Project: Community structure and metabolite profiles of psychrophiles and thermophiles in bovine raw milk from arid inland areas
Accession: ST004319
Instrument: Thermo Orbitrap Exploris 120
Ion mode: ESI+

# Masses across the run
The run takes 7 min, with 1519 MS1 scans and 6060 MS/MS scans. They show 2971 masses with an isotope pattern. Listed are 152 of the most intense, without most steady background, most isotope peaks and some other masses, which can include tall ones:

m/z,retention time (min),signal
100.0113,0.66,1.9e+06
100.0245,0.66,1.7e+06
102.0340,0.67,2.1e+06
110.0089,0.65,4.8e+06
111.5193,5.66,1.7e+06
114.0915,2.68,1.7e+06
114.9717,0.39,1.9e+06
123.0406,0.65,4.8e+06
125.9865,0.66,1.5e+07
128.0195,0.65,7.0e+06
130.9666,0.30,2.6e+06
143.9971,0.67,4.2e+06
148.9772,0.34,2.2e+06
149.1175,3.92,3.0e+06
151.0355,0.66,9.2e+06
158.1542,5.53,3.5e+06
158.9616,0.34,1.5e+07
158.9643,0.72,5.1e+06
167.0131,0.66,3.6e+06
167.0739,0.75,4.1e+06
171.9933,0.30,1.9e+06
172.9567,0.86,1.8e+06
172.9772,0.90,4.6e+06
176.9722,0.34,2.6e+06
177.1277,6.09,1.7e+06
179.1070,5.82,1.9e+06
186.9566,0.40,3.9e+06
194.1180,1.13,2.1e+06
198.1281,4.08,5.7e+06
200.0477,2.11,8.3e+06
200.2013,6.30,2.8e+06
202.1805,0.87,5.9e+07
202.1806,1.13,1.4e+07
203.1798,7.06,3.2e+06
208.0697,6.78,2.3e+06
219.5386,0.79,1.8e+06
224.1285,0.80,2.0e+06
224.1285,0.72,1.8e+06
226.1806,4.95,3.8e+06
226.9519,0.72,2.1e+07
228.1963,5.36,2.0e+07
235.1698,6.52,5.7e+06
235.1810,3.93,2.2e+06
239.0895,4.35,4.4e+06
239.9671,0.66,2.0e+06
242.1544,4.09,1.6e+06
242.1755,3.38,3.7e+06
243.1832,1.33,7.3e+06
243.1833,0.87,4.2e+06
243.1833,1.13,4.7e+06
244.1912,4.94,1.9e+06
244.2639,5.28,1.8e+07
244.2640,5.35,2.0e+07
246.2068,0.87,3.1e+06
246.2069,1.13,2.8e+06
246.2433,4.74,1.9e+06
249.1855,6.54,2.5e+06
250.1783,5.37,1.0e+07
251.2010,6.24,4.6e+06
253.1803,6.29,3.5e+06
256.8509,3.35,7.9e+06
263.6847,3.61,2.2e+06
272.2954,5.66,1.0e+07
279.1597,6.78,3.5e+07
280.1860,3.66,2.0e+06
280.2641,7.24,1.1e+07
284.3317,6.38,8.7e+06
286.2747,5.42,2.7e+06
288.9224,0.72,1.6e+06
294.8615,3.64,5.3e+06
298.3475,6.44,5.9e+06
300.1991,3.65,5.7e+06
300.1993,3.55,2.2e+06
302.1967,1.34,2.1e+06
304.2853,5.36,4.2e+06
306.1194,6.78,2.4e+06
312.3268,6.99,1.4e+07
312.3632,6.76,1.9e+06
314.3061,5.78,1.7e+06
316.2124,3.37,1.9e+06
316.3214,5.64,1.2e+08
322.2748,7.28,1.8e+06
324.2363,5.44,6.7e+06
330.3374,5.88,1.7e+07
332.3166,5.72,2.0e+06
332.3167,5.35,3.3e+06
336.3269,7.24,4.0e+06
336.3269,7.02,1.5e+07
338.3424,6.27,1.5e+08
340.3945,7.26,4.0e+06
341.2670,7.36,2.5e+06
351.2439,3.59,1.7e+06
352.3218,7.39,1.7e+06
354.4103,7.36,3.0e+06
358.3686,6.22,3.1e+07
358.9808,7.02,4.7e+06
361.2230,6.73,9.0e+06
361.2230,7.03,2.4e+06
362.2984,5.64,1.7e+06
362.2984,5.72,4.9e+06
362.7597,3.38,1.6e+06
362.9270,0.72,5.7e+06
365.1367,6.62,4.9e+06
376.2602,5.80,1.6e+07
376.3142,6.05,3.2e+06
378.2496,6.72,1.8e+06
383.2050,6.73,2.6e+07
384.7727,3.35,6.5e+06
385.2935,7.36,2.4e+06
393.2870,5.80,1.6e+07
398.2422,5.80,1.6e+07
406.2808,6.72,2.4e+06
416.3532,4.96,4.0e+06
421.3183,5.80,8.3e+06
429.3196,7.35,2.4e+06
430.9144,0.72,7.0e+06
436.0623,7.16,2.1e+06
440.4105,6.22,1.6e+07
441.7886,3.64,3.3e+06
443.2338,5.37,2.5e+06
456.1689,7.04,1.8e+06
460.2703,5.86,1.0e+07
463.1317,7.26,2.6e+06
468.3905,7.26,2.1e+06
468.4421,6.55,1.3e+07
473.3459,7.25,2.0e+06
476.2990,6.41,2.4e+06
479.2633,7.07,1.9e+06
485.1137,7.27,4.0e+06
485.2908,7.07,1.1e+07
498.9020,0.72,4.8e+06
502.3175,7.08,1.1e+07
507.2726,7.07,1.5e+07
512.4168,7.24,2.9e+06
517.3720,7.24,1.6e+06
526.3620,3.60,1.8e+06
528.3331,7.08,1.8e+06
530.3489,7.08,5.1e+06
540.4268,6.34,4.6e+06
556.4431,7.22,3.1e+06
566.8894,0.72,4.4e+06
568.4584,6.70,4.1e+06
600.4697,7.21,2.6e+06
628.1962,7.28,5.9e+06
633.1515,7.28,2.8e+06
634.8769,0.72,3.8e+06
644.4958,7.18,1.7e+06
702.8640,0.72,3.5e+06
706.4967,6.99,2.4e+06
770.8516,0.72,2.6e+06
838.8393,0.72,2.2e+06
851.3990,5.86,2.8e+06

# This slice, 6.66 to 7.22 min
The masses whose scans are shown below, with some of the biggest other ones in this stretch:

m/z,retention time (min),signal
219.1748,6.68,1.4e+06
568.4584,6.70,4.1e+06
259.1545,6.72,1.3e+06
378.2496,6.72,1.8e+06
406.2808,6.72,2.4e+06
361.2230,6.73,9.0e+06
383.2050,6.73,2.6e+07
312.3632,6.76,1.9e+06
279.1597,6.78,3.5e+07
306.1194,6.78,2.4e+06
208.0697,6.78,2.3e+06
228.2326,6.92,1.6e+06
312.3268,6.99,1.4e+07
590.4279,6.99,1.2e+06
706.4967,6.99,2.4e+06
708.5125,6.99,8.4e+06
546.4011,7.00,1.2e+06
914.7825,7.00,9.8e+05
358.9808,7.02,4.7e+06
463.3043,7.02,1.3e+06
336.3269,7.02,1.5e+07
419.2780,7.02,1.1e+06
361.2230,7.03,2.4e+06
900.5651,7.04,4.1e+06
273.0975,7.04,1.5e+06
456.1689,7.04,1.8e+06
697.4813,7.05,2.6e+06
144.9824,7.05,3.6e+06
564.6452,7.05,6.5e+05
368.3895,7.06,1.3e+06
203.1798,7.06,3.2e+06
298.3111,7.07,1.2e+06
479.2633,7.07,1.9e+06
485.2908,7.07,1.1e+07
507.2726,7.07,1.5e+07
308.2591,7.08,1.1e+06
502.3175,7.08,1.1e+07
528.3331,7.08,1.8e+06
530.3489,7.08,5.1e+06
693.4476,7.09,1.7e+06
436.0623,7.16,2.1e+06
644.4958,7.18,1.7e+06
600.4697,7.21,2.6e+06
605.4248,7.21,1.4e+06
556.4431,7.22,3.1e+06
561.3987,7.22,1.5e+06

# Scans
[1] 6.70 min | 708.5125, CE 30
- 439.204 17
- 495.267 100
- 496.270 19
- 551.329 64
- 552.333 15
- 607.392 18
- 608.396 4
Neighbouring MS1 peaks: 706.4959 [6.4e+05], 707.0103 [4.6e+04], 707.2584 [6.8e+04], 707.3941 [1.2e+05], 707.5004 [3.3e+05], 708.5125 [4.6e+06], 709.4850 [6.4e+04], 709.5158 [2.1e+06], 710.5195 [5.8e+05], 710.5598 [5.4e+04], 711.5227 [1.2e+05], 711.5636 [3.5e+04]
Ranked ion formulas (unconfirmed): C44H71NO4P+, score 0.30.

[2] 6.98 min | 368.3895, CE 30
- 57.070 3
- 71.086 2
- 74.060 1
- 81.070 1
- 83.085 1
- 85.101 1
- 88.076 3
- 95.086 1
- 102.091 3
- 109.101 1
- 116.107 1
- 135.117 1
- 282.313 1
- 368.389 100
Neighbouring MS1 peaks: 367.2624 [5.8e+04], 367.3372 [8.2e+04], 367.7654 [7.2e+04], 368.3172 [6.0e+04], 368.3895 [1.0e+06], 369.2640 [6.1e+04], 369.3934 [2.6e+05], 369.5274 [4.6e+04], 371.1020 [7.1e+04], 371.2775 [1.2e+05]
C24H50NO+; most likely C24H49NO as [M+H]+. No structure assigned. Estimated probability 0.95.
Ranked candidates for C24H49NO [M+H]+: tetracosanamide, CCCCCCCCCCCCCCCCCCCCCCCC(N)=O (0.39) | other (0.61)
Fragment ions: 57.070 C4H9+ | 71.086 C5H11+ | 74.060 C3H8NO+ | 81.070 C6H9+ | 83.085 C6H11+ | 85.101 C6H13+ | 88.076 C4H10NO+ | 95.086 C7H11+ | 102.091 C5H12NO+ | 109.101 C8H13+ | 116.107 C6H14NO+ | 135.117 C10H15+ | 368.389 precursor

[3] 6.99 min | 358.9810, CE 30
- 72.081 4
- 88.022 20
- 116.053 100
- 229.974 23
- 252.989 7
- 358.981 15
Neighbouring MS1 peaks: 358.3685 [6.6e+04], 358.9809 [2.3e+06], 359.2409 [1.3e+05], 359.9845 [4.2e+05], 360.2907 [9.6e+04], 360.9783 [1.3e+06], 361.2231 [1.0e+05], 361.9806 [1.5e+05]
Probably not a sample metabolite as such: aluminium adduct ion, AlC15H8O7S+. Estimated probability 0.62.

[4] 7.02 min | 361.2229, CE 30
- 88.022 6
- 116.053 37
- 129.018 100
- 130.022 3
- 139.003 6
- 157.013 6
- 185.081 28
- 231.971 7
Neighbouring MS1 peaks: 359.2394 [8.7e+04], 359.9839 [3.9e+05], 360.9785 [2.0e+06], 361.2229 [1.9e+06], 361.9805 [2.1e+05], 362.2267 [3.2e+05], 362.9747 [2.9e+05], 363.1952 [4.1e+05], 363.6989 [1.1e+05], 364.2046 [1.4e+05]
C18H33O7+; most likely C18H32O7 as [M+H]+. No structure assigned. Estimated probability 0.93.
Ranked candidates for C18H32O7 [M+H]+: Tributyl citrate, CCCCOC(=O)CC(O)(CC(=O)OCCCC)C(=O)OCCCC (0.19) | dibutyl 2-(1-butylperoxyethenyl)-2-hydroxybutanedioate, C=C(OOCCCC)C(O)(CC(=O)OCCCC)C(=O)OCCCC (0.04) | other (0.77)
Fragment ions: 129.018 C5H5O4+ | 157.013 C6H5O5+ | 185.081 C9H13O4+

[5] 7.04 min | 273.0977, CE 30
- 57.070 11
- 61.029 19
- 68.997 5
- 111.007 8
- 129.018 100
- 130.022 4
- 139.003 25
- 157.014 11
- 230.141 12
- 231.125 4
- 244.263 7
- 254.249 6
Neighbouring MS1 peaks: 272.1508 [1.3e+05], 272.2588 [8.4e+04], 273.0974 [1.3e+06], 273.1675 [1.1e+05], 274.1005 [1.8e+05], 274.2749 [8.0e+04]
The ion is C12H17O7+. Estimated probability 0.99. Class: Carboxylic acids and derivatives.
Fragment ions: 57.070 C4H9+ | 61.029 C2H5O2+ | 68.997 C3HO2+ | 111.007 C5H3O3+ | 129.018 C5H5O4+ | 157.014 C6H5O5+

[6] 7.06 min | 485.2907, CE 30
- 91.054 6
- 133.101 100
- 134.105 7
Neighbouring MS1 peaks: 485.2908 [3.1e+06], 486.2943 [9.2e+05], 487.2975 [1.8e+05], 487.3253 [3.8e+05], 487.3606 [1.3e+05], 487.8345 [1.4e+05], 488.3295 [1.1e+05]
Level 3: C29H40O6 | [M+H]+ | CCCc1ccc(C2OC(C(O)CO)C3OC(c4ccc(CCC)cc4)OC(CCC)C3O2)cc1 or isomer.
Fragment ions: 91.054 C7H7+ | 133.101 C10H13+

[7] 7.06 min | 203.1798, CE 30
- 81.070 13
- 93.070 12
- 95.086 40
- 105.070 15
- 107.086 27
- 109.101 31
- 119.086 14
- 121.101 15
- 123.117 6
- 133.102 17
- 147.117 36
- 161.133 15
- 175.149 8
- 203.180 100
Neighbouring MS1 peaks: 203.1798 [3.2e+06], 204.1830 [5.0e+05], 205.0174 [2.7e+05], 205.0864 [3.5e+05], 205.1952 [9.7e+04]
The ion is C15H23+. Estimated probability 1.00.
Fragment ions: 81.070 C6H9+ | 93.070 C7H9+ | 95.086 C7H11+ | 105.070 C8H9+ (loss of C7H14) | 107.086 C8H11+ (loss of C7H12) | 109.101 C8H13+ (loss of C7H10) | 119.086 C9H11+ (loss of C6H12) | 121.101 C9H13+ (loss of C6H10) | 123.117 C9H15+ (loss of C6H8) | 133.102 C10H13+ (loss of C5H10) | 147.117 C11H15+ (loss of C4H8) | 161.133 C12H17+ (loss of C3H6) | 175.149 C13H19+ (loss of C2H4) | 203.180 precursor

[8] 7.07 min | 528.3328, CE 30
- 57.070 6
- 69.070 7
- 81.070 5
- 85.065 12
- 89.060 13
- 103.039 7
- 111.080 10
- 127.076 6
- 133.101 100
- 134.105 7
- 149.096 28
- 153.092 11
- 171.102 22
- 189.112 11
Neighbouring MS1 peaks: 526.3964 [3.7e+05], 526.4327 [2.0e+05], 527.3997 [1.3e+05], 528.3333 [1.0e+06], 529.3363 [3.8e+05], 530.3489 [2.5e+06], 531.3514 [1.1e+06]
Tentative composition C31H46NO6+. Estimated probability 0.58.
Fragment ions: 57.070 C4H9+ | 69.070 C5H9+ | 81.070 C6H9+ | 85.065 C5H9O+ | 103.039 C4H7O3+ | 111.080 C7H11O+ | 127.076 C7H11O2+ | 133.101 C10H13+ | 149.096 C10H13O+ | 153.092 C9H13O2+ | 171.102 C9H15O3+ | 189.112 C9H17O4+

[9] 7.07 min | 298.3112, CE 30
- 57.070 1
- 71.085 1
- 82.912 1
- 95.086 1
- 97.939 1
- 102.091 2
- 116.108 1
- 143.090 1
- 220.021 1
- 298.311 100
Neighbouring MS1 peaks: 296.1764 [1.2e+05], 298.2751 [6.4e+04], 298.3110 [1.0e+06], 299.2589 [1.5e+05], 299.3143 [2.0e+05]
The ion is C19H40NO+. Estimated probability 0.99.
Ranked candidates for C19H39NO [M+H]+: nonadecanamide, CCCCCCCCCCCCCCCCCCC(N)=O (0.21) | other (0.79)
Fragment ions: 57.070 C4H9+ | 71.085 C5H11+ | 95.086 C7H11+ | 102.091 C5H12NO+ | 116.108 C6H14NO+ | 298.311 precursor

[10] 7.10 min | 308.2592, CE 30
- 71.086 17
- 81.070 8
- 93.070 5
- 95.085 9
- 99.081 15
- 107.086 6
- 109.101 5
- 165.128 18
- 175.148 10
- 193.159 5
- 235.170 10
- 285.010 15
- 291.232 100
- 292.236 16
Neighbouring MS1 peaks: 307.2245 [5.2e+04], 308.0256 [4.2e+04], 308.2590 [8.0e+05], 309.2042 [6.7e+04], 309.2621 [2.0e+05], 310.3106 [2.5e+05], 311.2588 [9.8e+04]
The ion is C19H34NO2+. Estimated probability 0.97.
Fragment ions: 71.086 C5H11+ | 81.070 C6H9+ | 93.070 C7H9+ | 95.085 C7H11+ | 99.081 C6H11O+ | 107.086 C8H11+ | 109.101 C8H13+ | 165.128 C11H17O+ | 175.148 C13H19+ | 193.159 C13H21O+ | 235.170 C15H23O2+ (loss of C4H11N) | 291.232 C19H31O2+ (loss of NH3)

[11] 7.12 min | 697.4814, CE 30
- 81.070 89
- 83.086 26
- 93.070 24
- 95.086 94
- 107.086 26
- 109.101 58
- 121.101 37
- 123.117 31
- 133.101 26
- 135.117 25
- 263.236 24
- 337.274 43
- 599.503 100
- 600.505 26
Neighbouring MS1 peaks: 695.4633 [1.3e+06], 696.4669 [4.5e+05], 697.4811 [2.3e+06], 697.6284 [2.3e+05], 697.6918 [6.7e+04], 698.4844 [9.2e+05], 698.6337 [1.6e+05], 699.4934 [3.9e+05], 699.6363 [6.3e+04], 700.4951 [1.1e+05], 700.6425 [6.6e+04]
A weak lead: PA 36:4, C39H69O8P, [M+H]+. Estimated probability 0.56.
Fragment ions: 81.070 C6H9+ | 83.086 C6H11+ | 93.070 C7H9+ | 95.086 C7H11+ | 107.086 C8H11+ | 109.101 C8H13+ | 121.101 C9H13+ | 123.117 C9H15+ | 133.101 C10H13+ | 135.117 C10H15+ | 337.274 C21H37O3+ | 599.503 C39H67O4+ (loss of H3PO4)

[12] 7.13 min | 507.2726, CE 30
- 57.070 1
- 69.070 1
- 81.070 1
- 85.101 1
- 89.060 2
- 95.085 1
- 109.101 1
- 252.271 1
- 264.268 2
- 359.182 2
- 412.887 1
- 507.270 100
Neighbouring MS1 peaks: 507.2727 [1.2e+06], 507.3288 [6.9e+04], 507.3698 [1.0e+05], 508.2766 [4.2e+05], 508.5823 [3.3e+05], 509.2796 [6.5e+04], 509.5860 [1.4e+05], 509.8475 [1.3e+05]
Elutes with scan 6, and together they fit one molecule, C29H40O6, as [M+H]+ there and [M+Na]+ here. Going by this scan only: By mass alone: 109.101 C8H13+, 95.085 C7H11+, 89.060 C4H9O2+, 85.101 C6H13+, 81.070 C6H9+, 69.070 C5H9+, 57.070 C4H9+. Commonly read as 89.060 (polyethylene glycol unit), though other structures fit.

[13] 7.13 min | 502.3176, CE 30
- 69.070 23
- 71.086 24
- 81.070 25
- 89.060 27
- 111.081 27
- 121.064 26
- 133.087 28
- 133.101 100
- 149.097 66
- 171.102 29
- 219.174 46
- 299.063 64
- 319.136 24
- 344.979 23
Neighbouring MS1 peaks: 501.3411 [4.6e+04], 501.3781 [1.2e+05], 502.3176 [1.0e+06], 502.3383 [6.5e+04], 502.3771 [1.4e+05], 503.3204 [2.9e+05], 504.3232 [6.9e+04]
Appears at about the same time as scan 6, and the two masses fit one molecule, C29H40O6, as [M+H]+ there and [M+NH4]+ here. [M+NH4]+ of C29H40O6; probably CCCc1ccc(C2OC(C(O)CO)C3OC(c4ccc(CCC)cc4)OC(CCC)C3O2)cc1 or a near isomer. A better scan would help confirm this. Estimated probability 0.84.
Ranked candidates for C29H40O6 [M+NH4]+: CCCc1ccc(C2OC(C(O)CO)C3OC(c4ccc(CCC)cc4)OC(CCC)C3O2)cc1 (0.35) | other (0.65)
Fragment ions: 69.070 C5H9+ | 71.086 C5H11+ | 81.070 C6H9+ | 111.081 C7H11O+ | 121.064 C8H9O+ | 133.101 C10H13+ | 149.097 C10H13O+ | 171.102 C9H15O3+

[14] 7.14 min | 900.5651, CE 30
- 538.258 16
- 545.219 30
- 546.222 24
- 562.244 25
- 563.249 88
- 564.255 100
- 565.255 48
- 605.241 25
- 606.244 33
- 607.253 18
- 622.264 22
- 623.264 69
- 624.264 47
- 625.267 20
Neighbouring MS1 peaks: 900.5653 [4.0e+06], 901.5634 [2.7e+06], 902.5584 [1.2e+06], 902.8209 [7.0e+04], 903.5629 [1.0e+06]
Tentative composition C55H74N5O6+. This ion alone may not settle the call.

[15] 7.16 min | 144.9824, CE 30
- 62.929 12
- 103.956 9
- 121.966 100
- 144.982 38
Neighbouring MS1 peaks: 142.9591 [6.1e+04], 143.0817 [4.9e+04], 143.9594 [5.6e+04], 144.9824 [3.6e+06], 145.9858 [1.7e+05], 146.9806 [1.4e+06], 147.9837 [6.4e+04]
Reads as inorganic or metal-containing ion. Estimated probability 0.80.

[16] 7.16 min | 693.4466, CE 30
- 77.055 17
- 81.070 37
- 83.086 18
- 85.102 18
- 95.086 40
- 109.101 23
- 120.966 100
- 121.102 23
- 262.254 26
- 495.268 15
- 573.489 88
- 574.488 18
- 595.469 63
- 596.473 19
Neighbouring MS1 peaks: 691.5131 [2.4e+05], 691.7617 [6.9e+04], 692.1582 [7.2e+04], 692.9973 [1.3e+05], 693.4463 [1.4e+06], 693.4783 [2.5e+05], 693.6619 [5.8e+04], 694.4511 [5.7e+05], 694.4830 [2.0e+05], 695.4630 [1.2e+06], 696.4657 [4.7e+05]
The ion is C37H67NaO8P+.

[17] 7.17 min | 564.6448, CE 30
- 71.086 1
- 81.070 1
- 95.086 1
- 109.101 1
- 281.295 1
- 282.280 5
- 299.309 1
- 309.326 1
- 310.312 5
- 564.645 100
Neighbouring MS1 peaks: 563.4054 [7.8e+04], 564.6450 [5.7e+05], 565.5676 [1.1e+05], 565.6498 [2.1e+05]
By mass alone: 109.101 C8H13+, 95.086 C7H11+, 81.070 C6H9+, 71.086 C5H11+.

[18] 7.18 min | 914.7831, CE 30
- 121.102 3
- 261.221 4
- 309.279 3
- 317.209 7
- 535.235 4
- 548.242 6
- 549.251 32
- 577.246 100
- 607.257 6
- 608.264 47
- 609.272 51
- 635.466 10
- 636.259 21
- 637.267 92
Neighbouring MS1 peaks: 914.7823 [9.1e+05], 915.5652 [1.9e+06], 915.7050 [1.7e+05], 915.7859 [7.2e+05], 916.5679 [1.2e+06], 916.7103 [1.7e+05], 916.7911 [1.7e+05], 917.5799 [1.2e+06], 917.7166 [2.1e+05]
Tentative composition C57H104NO7+. Some main peaks are unassigned, so the spectrum may be mixed. The spectrum may be mixed.

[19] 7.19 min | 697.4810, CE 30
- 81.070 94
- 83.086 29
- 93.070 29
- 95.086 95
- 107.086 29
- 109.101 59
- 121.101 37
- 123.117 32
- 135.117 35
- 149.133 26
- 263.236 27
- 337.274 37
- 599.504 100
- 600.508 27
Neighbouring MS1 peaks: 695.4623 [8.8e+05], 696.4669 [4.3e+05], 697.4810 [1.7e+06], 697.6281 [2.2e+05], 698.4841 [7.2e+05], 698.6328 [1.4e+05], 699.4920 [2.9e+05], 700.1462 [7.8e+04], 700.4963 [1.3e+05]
A weak lead: PA 36:4, C39H69O8P, [M+H]+. Estimated probability 0.56.
Fragment ions: 81.070 C6H9+ | 83.086 C6H11+ | 93.070 C7H9+ | 95.086 C7H11+ | 107.086 C8H11+ | 109.101 C8H13+ | 121.101 C9H13+ | 123.117 C9H15+ | 135.117 C10H15+ | 149.133 C11H17+ | 337.274 C21H37O3+ | 599.504 C39H67O4+ (loss of H3PO4)

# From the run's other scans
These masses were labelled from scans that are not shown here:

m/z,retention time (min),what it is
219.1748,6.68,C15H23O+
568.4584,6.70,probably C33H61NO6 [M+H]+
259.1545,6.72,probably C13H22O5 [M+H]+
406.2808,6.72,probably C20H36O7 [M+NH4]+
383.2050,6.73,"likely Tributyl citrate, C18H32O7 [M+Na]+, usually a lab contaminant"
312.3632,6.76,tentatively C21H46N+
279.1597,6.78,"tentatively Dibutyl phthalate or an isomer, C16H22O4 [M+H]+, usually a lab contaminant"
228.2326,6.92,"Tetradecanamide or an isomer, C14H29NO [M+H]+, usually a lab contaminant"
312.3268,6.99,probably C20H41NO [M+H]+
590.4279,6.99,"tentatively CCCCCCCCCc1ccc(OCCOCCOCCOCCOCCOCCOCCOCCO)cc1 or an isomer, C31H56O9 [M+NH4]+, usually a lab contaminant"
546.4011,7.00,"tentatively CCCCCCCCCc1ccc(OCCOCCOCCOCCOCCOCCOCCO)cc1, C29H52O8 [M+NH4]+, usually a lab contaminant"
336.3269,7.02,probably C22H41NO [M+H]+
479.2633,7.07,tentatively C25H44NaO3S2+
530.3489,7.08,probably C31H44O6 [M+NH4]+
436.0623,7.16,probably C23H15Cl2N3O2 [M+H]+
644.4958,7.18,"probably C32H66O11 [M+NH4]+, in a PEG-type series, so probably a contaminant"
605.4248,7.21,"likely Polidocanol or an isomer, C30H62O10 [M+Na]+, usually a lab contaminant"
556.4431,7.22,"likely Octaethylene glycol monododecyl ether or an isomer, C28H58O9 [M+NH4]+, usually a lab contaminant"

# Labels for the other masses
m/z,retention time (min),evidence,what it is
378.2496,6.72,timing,"probably [M+NH4]+ of the molecule that gives 383.2050 (likely Tributyl citrate), usually a lab contaminant"
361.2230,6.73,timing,"probably [M+H]+ of the molecule that gives 383.2050 (likely Tributyl citrate), usually a lab contaminant"
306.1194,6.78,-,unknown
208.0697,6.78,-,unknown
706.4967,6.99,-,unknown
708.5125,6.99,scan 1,unknown
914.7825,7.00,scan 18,tentatively C57H104NO7+ (the spectrum may be mixed)
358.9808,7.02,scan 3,probably an aluminium adduct ion
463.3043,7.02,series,"likely a PEG-type polymer or detergent, in a series with steps of C2H4O"
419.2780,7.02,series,"likely a PEG-type polymer or detergent, in a series with steps of C2H4O"
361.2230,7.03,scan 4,probably C18H32O7 [M+H]+
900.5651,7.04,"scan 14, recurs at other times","tentatively C55H74N5O6+ (perhaps background, or a peak's tail)"
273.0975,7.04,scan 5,C12H17O7+
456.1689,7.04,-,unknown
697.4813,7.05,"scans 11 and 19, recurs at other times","tentatively PA 36:4, C39H69O8P [M+H]+ (perhaps background, or a peak's tail)"
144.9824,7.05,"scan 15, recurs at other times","probably an inorganic or metal-containing ion (perhaps background, or a peak's tail)"
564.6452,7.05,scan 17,unknown
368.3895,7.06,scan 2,probably C24H49NO [M+H]+
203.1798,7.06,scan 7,C15H23+
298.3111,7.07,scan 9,C19H40NO+
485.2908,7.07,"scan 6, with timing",probably [M+H]+ of the molecule that gives 502.3175 (C29H40O6)
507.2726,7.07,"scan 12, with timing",probably [M+Na]+ of the molecule that gives 502.3175 (C29H40O6)
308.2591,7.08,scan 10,C19H34NO2+
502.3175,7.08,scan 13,"likely CCCc1ccc(C2OC(C(O)CO)C3OC(c4ccc(CCC)cc4)OC(CCC)C3O2)cc1 or an isomer, C29H40O6 [M+NH4]+"
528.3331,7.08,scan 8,tentatively C31H46NO6+
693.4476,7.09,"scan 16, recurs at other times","probably C37H67NaO8P+ (perhaps background, or a peak's tail)"
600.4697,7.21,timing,"probably [M+NH4]+ of the molecule that gives 605.4248 (likely Polidocanol or an isomer), usually a lab contaminant"
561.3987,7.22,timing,"probably [M+Na]+ of the molecule that gives 556.4431 (likely Octaethylene glycol monododecyl ether or an isomer), usually a lab contaminant"

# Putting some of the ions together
- At 6.73 min, 3 masses probably come from one molecule, likely Tributyl citrate (C18H32O7), usually a lab contaminant: 383.2050 [M+Na]+, 361.2230 [M+H]+ and 378.2496 [M+NH4]+.
- At 7.08 min, 3 masses probably come from one molecule, likely CCCc1ccc(C2OC(C(O)CO)C3OC(c4ccc(CCC)cc4)OC(CCC)C3O2)cc1 or an isomer (C29H40O6): 502.3175 [M+NH4]+, 485.2908 [M+H]+ and 507.2726 [M+Na]+.
- At 7.21 min, 2 masses probably come from one molecule, likely Polidocanol or an isomer (C30H62O10), usually a lab contaminant: 605.4248 [M+Na]+ and 600.4697 [M+NH4]+.
- At 7.22 min, 2 masses probably come from one molecule, likely Octaethylene glycol monododecyl ether or an isomer (C28H58O9), usually a lab contaminant: 556.4431 [M+NH4]+ and 561.3987 [M+Na]+.